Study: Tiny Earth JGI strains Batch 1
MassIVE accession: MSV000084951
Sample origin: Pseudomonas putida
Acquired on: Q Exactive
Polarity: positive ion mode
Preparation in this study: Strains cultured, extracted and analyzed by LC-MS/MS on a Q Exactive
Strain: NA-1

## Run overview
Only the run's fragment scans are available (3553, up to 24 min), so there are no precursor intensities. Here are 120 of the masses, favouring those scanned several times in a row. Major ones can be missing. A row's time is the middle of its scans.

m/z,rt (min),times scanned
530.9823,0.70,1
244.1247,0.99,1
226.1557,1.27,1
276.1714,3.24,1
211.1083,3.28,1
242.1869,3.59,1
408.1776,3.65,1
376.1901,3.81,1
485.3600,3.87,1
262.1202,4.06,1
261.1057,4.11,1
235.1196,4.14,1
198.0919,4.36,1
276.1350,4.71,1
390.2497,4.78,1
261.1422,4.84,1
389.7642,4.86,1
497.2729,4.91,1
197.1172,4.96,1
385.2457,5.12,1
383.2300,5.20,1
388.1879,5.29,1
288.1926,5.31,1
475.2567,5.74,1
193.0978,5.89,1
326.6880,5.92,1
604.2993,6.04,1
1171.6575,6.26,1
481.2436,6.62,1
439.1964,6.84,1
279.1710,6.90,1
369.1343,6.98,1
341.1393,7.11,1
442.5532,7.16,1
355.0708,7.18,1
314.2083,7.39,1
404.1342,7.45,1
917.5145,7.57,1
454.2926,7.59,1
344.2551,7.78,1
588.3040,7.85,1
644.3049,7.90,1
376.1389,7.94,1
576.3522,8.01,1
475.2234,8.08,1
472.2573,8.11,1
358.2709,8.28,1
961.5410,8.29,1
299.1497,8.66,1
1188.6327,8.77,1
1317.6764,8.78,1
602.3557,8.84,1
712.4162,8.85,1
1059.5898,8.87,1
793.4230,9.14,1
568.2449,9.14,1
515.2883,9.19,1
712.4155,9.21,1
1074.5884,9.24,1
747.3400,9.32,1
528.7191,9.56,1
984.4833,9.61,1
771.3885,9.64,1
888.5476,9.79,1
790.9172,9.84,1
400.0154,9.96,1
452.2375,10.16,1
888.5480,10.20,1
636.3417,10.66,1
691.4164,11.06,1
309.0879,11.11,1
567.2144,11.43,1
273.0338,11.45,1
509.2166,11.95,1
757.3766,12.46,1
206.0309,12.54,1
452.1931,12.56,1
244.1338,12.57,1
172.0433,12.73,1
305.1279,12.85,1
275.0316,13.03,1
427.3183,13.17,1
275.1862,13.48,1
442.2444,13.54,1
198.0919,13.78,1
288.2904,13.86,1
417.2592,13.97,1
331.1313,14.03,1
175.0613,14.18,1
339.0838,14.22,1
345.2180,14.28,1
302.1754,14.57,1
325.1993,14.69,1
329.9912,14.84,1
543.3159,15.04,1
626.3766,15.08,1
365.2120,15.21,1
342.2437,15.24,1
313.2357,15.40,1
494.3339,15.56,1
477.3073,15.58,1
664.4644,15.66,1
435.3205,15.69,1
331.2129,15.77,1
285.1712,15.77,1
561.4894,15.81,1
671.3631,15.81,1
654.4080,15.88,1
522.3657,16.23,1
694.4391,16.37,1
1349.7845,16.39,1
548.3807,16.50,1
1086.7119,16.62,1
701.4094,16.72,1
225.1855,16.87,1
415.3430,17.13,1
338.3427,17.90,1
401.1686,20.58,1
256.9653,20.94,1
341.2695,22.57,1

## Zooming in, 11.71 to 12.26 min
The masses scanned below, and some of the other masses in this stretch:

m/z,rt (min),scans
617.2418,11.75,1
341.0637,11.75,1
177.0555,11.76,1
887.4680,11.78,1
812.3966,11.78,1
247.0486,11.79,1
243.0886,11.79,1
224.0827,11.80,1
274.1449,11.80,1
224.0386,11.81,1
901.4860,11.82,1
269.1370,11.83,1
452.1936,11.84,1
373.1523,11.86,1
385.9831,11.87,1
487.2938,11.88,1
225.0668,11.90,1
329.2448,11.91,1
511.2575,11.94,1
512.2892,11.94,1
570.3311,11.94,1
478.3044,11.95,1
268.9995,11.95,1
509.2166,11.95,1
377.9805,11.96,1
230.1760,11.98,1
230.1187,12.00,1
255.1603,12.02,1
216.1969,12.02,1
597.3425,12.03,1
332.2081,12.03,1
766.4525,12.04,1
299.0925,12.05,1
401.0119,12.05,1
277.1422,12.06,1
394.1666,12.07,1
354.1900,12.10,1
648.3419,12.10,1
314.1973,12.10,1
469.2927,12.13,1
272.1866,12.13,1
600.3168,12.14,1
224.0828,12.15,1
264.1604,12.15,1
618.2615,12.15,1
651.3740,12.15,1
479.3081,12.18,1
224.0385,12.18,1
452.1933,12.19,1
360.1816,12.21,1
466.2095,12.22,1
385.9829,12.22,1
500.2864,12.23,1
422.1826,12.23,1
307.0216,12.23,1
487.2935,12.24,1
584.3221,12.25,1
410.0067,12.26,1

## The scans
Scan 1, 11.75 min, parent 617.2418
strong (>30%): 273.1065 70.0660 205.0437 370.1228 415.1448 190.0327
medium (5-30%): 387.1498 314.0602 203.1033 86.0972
By mass alone: 86.0972 C5H12N+. Commonly read as 86.0972 (leucine or isoleucine immonium), though other structures fit. No confident formula. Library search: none.

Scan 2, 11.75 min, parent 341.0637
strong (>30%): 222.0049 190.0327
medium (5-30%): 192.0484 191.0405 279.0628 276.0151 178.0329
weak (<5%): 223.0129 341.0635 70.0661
Likely formula C14H16N2O4S2 ([M+H]+, ion C14H17N2O4S2+). Estimated probability 0.90. Likely class: Carboxylic acids and derivatives.
Peaks:
  341.0635: C14H17N2O4S2+ precursor
  279.0628: C13H15N2OS2+
  276.0151: C13H10NO2S2+
  222.0049: C10H8NOS2+
  192.0484: C10H10NOS+
  191.0405: C10H9NOS+•
  190.0327: C10H8NOS+
  178.0329: C9H8NOS+

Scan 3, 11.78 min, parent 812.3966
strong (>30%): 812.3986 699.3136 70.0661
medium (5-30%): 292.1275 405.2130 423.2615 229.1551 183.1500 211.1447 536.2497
Tentatively CCC(C)C(NC(=O)C1CCCN1C(=O)CNC(=O)C1CCCN1C(=O)C(Cc1ccccc1)NC(=O)C1CCCN1C(=O)C(N)Cc1ccc(O)cc1)C(=O)O or a related isomer (C41H55N7O9, [M+Na]+). This ion alone may not settle the call. Estimated probability 0.62.
Peaks:
  812.3986: C41H55N7NaO9+ precursor
  699.3136: C35H44N6NaO8+
  292.1275: C12H19N3NaO4+
  229.1551: C11H21N2O3+
  211.1447: C11H19N2O2+
  183.1500: C10H19N2O+
  70.0661: C4H8N+

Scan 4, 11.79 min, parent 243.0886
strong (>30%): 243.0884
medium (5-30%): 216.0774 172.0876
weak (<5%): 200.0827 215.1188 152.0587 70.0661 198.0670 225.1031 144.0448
[M+H]+ of C12H10N4O2: lumichrome, Cc1cc2nc3[nH]c(=O)[nH]c(=O)c3nc2cc1C. Estimated probability 0.91. Likely class: Pteridines and derivatives.
Peaks:
  243.0884: C12H11N4O2+ precursor
  216.0774: C11H10N3O2+
  200.0827: C11H10N3O+
  198.0670: C11H8N3O+
  172.0876: C10H10N3+
  152.0587: C7H8N2O2+•
  144.0448: C9H6NO+
Candidates for C12H10N4O2 [M+H]+, with the chance of each:
  0.91 lumichrome, Cc1cc2nc3[nH]c(=O)[nH]c(=O)c3nc2cc1C
  0.09 not listed

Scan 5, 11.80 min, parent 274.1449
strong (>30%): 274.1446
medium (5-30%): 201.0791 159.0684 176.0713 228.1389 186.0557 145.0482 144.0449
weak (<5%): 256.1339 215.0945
Composition C16H20NO3+; not identified further. Estimated probability 1.00.
Peaks:
  274.1446: C16H20NO3+ precursor
  256.1339: C16H18NO2+
  228.1389: C15H18NO+
  215.0945: C13H13NO2+•
  201.0791: C12H11NO2+•
  186.0557: C11H8NO2+
  176.0713: C10H10NO2+
  159.0684: C10H9NO+•
  144.0449: C9H6NO+

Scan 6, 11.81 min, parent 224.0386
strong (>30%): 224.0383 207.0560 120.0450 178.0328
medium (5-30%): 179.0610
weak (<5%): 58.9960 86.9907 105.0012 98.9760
Best ion formula, uncertain: C10H10NO3S+. Possibly formed in the source.

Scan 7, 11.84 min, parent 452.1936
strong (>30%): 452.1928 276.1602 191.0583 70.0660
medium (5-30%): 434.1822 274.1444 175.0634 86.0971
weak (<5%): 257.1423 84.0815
Likely formula C22H29NO9 ([M+H]+, ion C22H30NO9+). Estimated probability 0.83.
Peaks:
  452.1928: C22H30NO9+ precursor
  434.1822: C22H28NO8+
  276.1602: C16H22NO3+
  274.1444: C16H20NO3+
  191.0583: C10H9NO3+•
  175.0634: C10H9NO2+•
  86.0971: C5H12N+
  84.0815: C5H10N+
  70.0660: C4H8N+

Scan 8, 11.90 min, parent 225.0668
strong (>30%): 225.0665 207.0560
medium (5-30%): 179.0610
Likely phenazine-1-carboxylic acid, O=C(O)c1cccc2nc3ccccc3nc12 or a close isomer (C13H8N2O2, [M+H]+). Estimated probability 0.88. Likely class: Diazanaphthalenes.
Peaks:
  225.0665: C13H9N2O2+ precursor
  207.0560: C13H7N2O+
  179.0610: C12H7N2+
Candidates for C13H8N2O2 [M+H]+, with the chance of each:
  0.45 phenazine-1-carboxylic acid, O=C(O)c1cccc2nc3ccccc3nc12
  0.55 not listed

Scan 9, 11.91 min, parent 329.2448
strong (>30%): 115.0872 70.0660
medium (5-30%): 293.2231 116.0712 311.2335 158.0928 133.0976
Likely formula C17H32N2O4 ([M+H]+, ion C17H33N2O4+). Estimated probability 0.83. Likely class: Carboxylic acids and derivatives.
Peaks:
  311.2335: C17H31N2O3+
  293.2231: C17H29N2O2+
  133.0976: C5H13N2O2+
  116.0712: C5H10NO2+
  115.0872: C5H11N2O+
  70.0660: C4H8N+

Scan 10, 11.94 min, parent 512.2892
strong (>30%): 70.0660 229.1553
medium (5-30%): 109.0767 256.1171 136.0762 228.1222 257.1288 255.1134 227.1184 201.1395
Likely formula C27H37N5O5 ([M+H]+, ion C27H38N5O5+). Estimated probability 0.90.
Peaks:
  257.1288: C15H17N2O2+
  256.1171: C10H16N4O4+•
  255.1134: C15H15N2O2+
  229.1553: C11H21N2O3+
  228.1222: C9H16N4O3+•
  227.1184: C14H15N2O+
  201.1395: C13H17N2+
  136.0762: C8H10NO+
  109.0767: C6H9N2+
  70.0660: C4H8N+

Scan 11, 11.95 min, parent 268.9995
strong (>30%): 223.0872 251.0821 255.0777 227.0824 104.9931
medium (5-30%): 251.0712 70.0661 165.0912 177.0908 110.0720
Probably not a sample metabolite as such: salt cluster ion, C6H9O6Na4+. This scan alone may not settle the call. Estimated probability 0.90.

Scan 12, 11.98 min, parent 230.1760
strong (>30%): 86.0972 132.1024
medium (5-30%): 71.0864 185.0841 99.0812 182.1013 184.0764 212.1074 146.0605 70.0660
Likely formula C12H23NO3 ([M+H]+, ion C12H24NO3+). Estimated probability 0.94. Likely class: Carboxylic acids and derivatives.
Peaks:
  132.1024: C6H14NO2+
  99.0812: C6H11O+
  86.0972: C5H12N+
  71.0864: C5H11+
  70.0660: C4H8N+

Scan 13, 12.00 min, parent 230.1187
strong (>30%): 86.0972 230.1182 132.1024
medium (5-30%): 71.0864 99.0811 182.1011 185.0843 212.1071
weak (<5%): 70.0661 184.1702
Best ion formula, uncertain: C14H16NO2+. This ion alone may not settle the call.

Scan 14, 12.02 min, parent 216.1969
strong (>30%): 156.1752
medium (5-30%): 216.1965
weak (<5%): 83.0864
Likely formula C12H25NO2 ([M+H]+, ion C12H26NO2+). Estimated probability 0.96. Likely class: Carboxylic acids and derivatives.
Peaks:
  216.1965: C12H26NO2+ precursor
  156.1752: C10H22N+
  83.0864: C6H11+

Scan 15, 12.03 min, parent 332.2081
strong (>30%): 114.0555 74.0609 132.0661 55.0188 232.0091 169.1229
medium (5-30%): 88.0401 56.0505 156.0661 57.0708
Likely formula C16H29NO6 ([M+H]+, ion C16H30NO6+). Estimated probability 0.97.
Peaks:
  169.1229: C10H17O2+
  156.0661: C7H10NO3+
  132.0661: C5H10NO3+
  114.0555: C5H8NO2+
  88.0401: C3H6NO2+
  74.0609: C3H8NO+
  57.0708: C4H9+
  56.0505: C3H6N+
  55.0188: C3H3O+

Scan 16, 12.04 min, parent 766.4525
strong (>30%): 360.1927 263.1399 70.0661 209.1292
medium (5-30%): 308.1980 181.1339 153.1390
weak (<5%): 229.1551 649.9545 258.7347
Likely formula C40H59N7O8 ([M+H]+, ion C40H60N7O8+). Estimated probability 0.95.
Peaks:
  360.1927: C19H26N3O4+
  308.1980: C16H26N3O3+
  263.1399: C14H19N2O3+
  209.1292: C11H17N2O2+
  181.1339: C10H17N2O+
  153.1390: C9H17N2+
  70.0661: C4H8N+

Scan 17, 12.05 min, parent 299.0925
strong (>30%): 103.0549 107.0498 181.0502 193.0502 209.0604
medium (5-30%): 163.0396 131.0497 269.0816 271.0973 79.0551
Composition C17H15O5+; not identified further. Estimated probability 1.00.
Peaks:
  271.0973: C16H15O4+
  269.0816: C16H13O4+
  209.0604: C14H9O2+
  193.0502: C10H9O4+
  181.0502: C9H9O4+
  163.0396: C9H7O3+
  131.0497: C9H7O+
  107.0498: C7H7O+
  103.0549: C8H7+
  79.0551: C6H7+

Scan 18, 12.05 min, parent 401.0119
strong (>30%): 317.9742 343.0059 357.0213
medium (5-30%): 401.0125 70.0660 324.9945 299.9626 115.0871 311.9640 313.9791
Losses from the precursor: CO2 to 357.0213. By mass alone: 115.0871 C5H11N2O+. No confident formula. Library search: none.

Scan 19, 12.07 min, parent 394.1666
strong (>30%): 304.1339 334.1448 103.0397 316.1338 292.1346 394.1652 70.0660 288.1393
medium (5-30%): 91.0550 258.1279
Likely formula C23H23NO5 ([M+H]+, ion C23H24NO5+). Estimated probability 0.73.
Peaks:
  394.1652: C23H24NO5+ precursor
  334.1448: C21H20NO3+
  316.1338: C21H18NO2+
  304.1339: C20H18NO2+
  292.1346: C19H18NO2+
  288.1393: C20H18NO+
  258.1279: C19H16N+
  103.0397: C4H7O3+
  91.0550: C7H7+
  70.0660: C4H8N+

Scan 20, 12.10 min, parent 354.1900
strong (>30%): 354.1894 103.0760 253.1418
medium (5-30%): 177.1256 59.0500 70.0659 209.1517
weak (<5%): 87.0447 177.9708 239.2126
Appears at about the same time as scan 15, and the two masses fit one molecule, C16H29NO6, as [M+H]+ there and [M+Na]+ here. That would make the ion C16H29NNaO6+.
Peaks:
  354.1894: C16H29NNaO6+ precursor
  253.1418: C12H22NaO4+
  209.1517: C11H22NaO2+
  177.1256: C10H18NaO+
  103.0760: C5H11O2+
  87.0447: C4H7O2+
  70.0659: C4H8N+
  59.0500: C3H7O+

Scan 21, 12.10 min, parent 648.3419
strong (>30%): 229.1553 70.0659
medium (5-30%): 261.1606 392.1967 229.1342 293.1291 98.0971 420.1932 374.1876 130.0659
Likely formula C35H45N5O7 ([M+H]+, ion C35H46N5O7+). Estimated probability 0.97.
Peaks:
  420.1932: C24H26N3O4+
  392.1967: C20H28N2O6+•
  374.1876: C23H24N3O2+
  293.1291: C18H17N2O2+
  261.1606: C15H21N2O2+
  229.1553: C11H21N2O3+
  229.1342: C14H17N2O+
  130.0659: C9H8N+
  98.0971: C6H12N+
  70.0659: C4H8N+

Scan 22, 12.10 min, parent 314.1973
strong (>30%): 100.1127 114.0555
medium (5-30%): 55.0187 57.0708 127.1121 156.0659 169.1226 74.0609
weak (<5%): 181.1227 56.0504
Appears at about the same time as scan 15, and together they fit one molecule, C16H29NO6, as [M+H]+ there and [M+H-H2O]+ here. The ion is then C16H28NO5+.
Peaks:
  181.1227: C11H17O2+
  169.1226: C10H17O2+
  156.0659: C7H10NO3+
  127.1121: C8H15O+
  114.0555: C5H8NO2+
  100.1127: C6H14N+
  74.0609: C3H8NO+
  57.0708: C4H9+
  56.0504: C3H6N+
  55.0187: C3H3O+

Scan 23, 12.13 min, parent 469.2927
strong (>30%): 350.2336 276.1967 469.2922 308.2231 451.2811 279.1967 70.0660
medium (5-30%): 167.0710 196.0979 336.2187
Best ion formula, uncertain: C24H41N2O7+. Estimated probability 0.61.
Peaks:
  469.2922: C24H41N2O7+ precursor
  451.2811: C24H39N2O6+
  350.2336: C20H32NO4+
  336.2187: C19H30NO4+
  308.2231: C18H30NO3+
  279.1967: C17H27O3+
  276.1967: C17H26NO2+
  196.0979: C10H14NO3+
  167.0710: C9H11O3+
  70.0660: C4H8N+

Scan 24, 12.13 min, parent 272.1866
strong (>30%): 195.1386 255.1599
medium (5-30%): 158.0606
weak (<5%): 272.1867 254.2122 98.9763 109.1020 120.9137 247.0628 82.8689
Likely formula C14H22O4 ([M+NH4]+, ion C14H26NO4+). Estimated probability 0.95.
Peaks:
  272.1867: C14H26NO4+ precursor
  255.1599: C14H23O4+
  195.1386: C12H19O2+

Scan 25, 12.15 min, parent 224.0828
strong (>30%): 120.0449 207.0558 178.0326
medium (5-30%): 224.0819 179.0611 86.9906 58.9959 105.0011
Likely phenazine-1-carboxamide, NC(=O)c1cccc2nc3ccccc3nc12 or a close isomer (C13H9N3O, [M+H]+). Estimated probability 0.70. Likely class: Diazanaphthalenes.
Peaks:
  224.0819: C13H10N3O+ precursor
  207.0558: C13H7N2O+
  179.0611: C12H7N2+
  120.0449: C7H6NO+
Candidates for C13H9N3O [M+H]+, with the chance of each:
  0.30 phenazine-1-carboxamide, NC(=O)c1cccc2nc3ccccc3nc12
  0.70 not listed

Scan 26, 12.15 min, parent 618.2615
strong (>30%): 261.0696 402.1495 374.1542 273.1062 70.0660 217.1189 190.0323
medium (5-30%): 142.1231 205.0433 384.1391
By mass alone: 142.1231 C8H16NO+. No confident formula. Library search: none.

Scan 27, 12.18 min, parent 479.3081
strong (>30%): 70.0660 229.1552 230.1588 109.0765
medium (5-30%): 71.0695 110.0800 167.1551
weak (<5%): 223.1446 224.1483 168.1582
By mass alone: 167.1551 C10H19N2+, 109.0765 C6H9N2+. No confident formula. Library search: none.

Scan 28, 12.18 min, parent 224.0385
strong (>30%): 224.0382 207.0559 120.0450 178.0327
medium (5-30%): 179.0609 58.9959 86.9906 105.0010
Composition C10H10NO3S+; not identified further. Estimated probability 1.00. Likely class: Carboxylic acids and derivatives.
Peaks:
  224.0382: C10H10NO3S+ precursor
  178.0327: C9H8NOS+
  120.0450: C7H6NO+
  105.0010: C3H5O2S+
  86.9906: C3H3OS+
  58.9959: C2H3S+

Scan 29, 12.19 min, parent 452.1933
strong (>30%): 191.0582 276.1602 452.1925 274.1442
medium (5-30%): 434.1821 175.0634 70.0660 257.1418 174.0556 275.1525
Likely formula C22H29NO9 ([M+H]+, ion C22H30NO9+). Estimated probability 0.82.
Peaks:
  452.1925: C22H30NO9+ precursor
  434.1821: C22H28NO8+
  276.1602: C16H22NO3+
  274.1442: C16H20NO3+
  257.1418: C16H19NO2+•
  191.0582: C10H9NO3+•
  175.0634: C10H9NO2+•
  174.0556: C10H8NO2+
  70.0660: C4H8N+

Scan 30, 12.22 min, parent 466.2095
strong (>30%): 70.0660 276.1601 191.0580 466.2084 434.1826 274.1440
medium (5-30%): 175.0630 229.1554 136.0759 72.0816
Best ion formula, uncertain: C23H32NO9+. Estimated probability 0.58.
Peaks:
  466.2084: C23H32NO9+ precursor
  434.1826: C22H28NO8+
  276.1601: C16H22NO3+
  274.1440: C16H20NO3+
  191.0580: C10H9NO3+•
  175.0630: C10H9NO2+•
  136.0759: C8H10NO+
  72.0816: C4H10N+
  70.0660: C4H8N+

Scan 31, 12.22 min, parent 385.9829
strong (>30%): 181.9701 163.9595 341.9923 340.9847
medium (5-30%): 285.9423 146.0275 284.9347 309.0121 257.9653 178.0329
Reads as inorganic or metal-containing ion. Estimated probability 0.80.

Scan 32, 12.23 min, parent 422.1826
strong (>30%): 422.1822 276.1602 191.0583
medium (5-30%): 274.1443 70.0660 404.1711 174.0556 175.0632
Best formula C21H27NO8 as [M+H]+; not identified further.
Peaks:
  422.1822: C21H28NO8+ precursor
  404.1711: C21H26NO7+
  276.1602: C16H22NO3+
  274.1443: C16H20NO3+
  191.0583: C10H9NO3+•
  174.0556: C10H8NO2+
  70.0660: C4H8N+

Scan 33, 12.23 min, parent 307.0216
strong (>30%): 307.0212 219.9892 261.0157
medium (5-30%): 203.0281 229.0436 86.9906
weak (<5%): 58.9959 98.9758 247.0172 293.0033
Composition C13H11N2O3S2+; not identified further. Estimated probability 1.00. Likely class: Carboxylic acids and derivatives.
Peaks:
  307.0212: C13H11N2O3S2+ precursor
  261.0157: C12H9N2OS2+
  229.0436: C12H9N2OS+
  219.9892: C10H6NOS2+
  203.0281: C10H7N2OS+
  86.9906: C3H3OS+
  58.9959: C2H3S+

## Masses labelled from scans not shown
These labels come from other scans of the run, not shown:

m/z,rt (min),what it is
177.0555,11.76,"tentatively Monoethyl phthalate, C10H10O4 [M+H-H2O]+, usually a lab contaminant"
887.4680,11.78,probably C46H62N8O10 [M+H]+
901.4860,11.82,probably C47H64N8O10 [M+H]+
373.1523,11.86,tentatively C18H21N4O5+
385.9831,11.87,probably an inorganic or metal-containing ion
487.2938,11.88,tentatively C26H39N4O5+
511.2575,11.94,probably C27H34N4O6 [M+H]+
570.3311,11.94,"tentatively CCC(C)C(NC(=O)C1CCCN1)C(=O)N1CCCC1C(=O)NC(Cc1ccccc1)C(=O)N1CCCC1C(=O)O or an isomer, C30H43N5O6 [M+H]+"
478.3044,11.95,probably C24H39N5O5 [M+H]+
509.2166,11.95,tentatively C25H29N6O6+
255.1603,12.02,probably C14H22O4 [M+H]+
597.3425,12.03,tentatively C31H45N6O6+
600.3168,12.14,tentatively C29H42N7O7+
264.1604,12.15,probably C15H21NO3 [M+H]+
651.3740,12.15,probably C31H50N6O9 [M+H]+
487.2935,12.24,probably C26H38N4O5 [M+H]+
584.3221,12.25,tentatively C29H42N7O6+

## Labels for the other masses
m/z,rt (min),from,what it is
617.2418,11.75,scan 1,unassigned
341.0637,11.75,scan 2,probably C14H16N2O4S2 [M+H]+
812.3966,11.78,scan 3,"tentatively CCC(C)C(NC(=O)C1CCCN1C(=O)CNC(=O)C1CCCN1C(=O)C(Cc1ccccc1)NC(=O)C1CCCN1C(=O)C(N)Cc1ccc(O)cc1)C(=O)O or an isomer, C41H55N7O9 [M+Na]+"
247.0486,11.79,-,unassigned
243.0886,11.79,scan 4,"lumichrome, C12H10N4O2 [M+H]+"
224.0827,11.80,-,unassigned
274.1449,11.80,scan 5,C16H20NO3+
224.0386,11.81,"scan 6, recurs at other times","tentatively C10H10NO3S+ (perhaps background, or a peak's tail)"
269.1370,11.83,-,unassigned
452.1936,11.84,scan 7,probably C22H29NO9 [M+H]+
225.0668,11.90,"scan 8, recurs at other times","likely phenazine-1-carboxylic acid or an isomer, C13H8N2O2 [M+H]+ (perhaps background, or a peak's tail)"
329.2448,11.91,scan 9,probably C17H32N2O4 [M+H]+
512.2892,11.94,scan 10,probably C27H37N5O5 [M+H]+
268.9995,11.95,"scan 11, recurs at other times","probably a salt cluster ion (perhaps background, or a peak's tail)"
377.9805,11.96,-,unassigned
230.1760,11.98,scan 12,probably C12H23NO3 [M+H]+
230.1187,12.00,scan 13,tentatively C14H16NO2+
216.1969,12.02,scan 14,probably C12H25NO2 [M+H]+
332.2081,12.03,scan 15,probably C16H29NO6 [M+H]+
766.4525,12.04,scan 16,probably C40H59N7O8 [M+H]+
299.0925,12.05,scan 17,C17H15O5+
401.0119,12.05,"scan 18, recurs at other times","unassigned (perhaps background, or a peak's tail)"
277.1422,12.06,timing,probably [M+Na]+ of the molecule that gives 272.1866 (C14H22O4)
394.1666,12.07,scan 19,probably C23H23NO5 [M+H]+
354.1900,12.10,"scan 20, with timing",probably [M+Na]+ of the molecule that gives 332.2081 (C16H29NO6)
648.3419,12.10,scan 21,probably C35H45N5O7 [M+H]+
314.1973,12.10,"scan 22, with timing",probably [M+H-H2O]+ of the molecule that gives 332.2081 (C16H29NO6)
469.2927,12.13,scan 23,tentatively C24H41N2O7+
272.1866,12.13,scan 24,probably C14H22O4 [M+NH4]+
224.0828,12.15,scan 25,"likely phenazine-1-carboxamide or an isomer, C13H9N3O [M+H]+"
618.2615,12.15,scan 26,unassigned
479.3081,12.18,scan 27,unassigned
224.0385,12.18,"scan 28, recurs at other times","C10H10NO3S+ (perhaps background, or a peak's tail)"
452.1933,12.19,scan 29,probably C22H29NO9 [M+H]+
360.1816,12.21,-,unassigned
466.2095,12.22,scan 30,tentatively C23H32NO9+
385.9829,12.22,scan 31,probably an inorganic or metal-containing ion
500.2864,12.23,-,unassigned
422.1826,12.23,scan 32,probably C21H27NO8 [M+H]+
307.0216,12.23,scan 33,C13H11N2O3S2+
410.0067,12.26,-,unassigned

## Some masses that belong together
- At 12.03 min, 3 masses probably come from one molecule, C16H29NO6: 332.2081 [M+H]+, 354.1900 [M+Na]+ and 314.1973 [M+H-H2O]+.
- At 12.13 min, 2 masses probably come from one molecule, C14H22O4: 272.1866 [M+NH4]+ and 277.1422 [M+Na]+.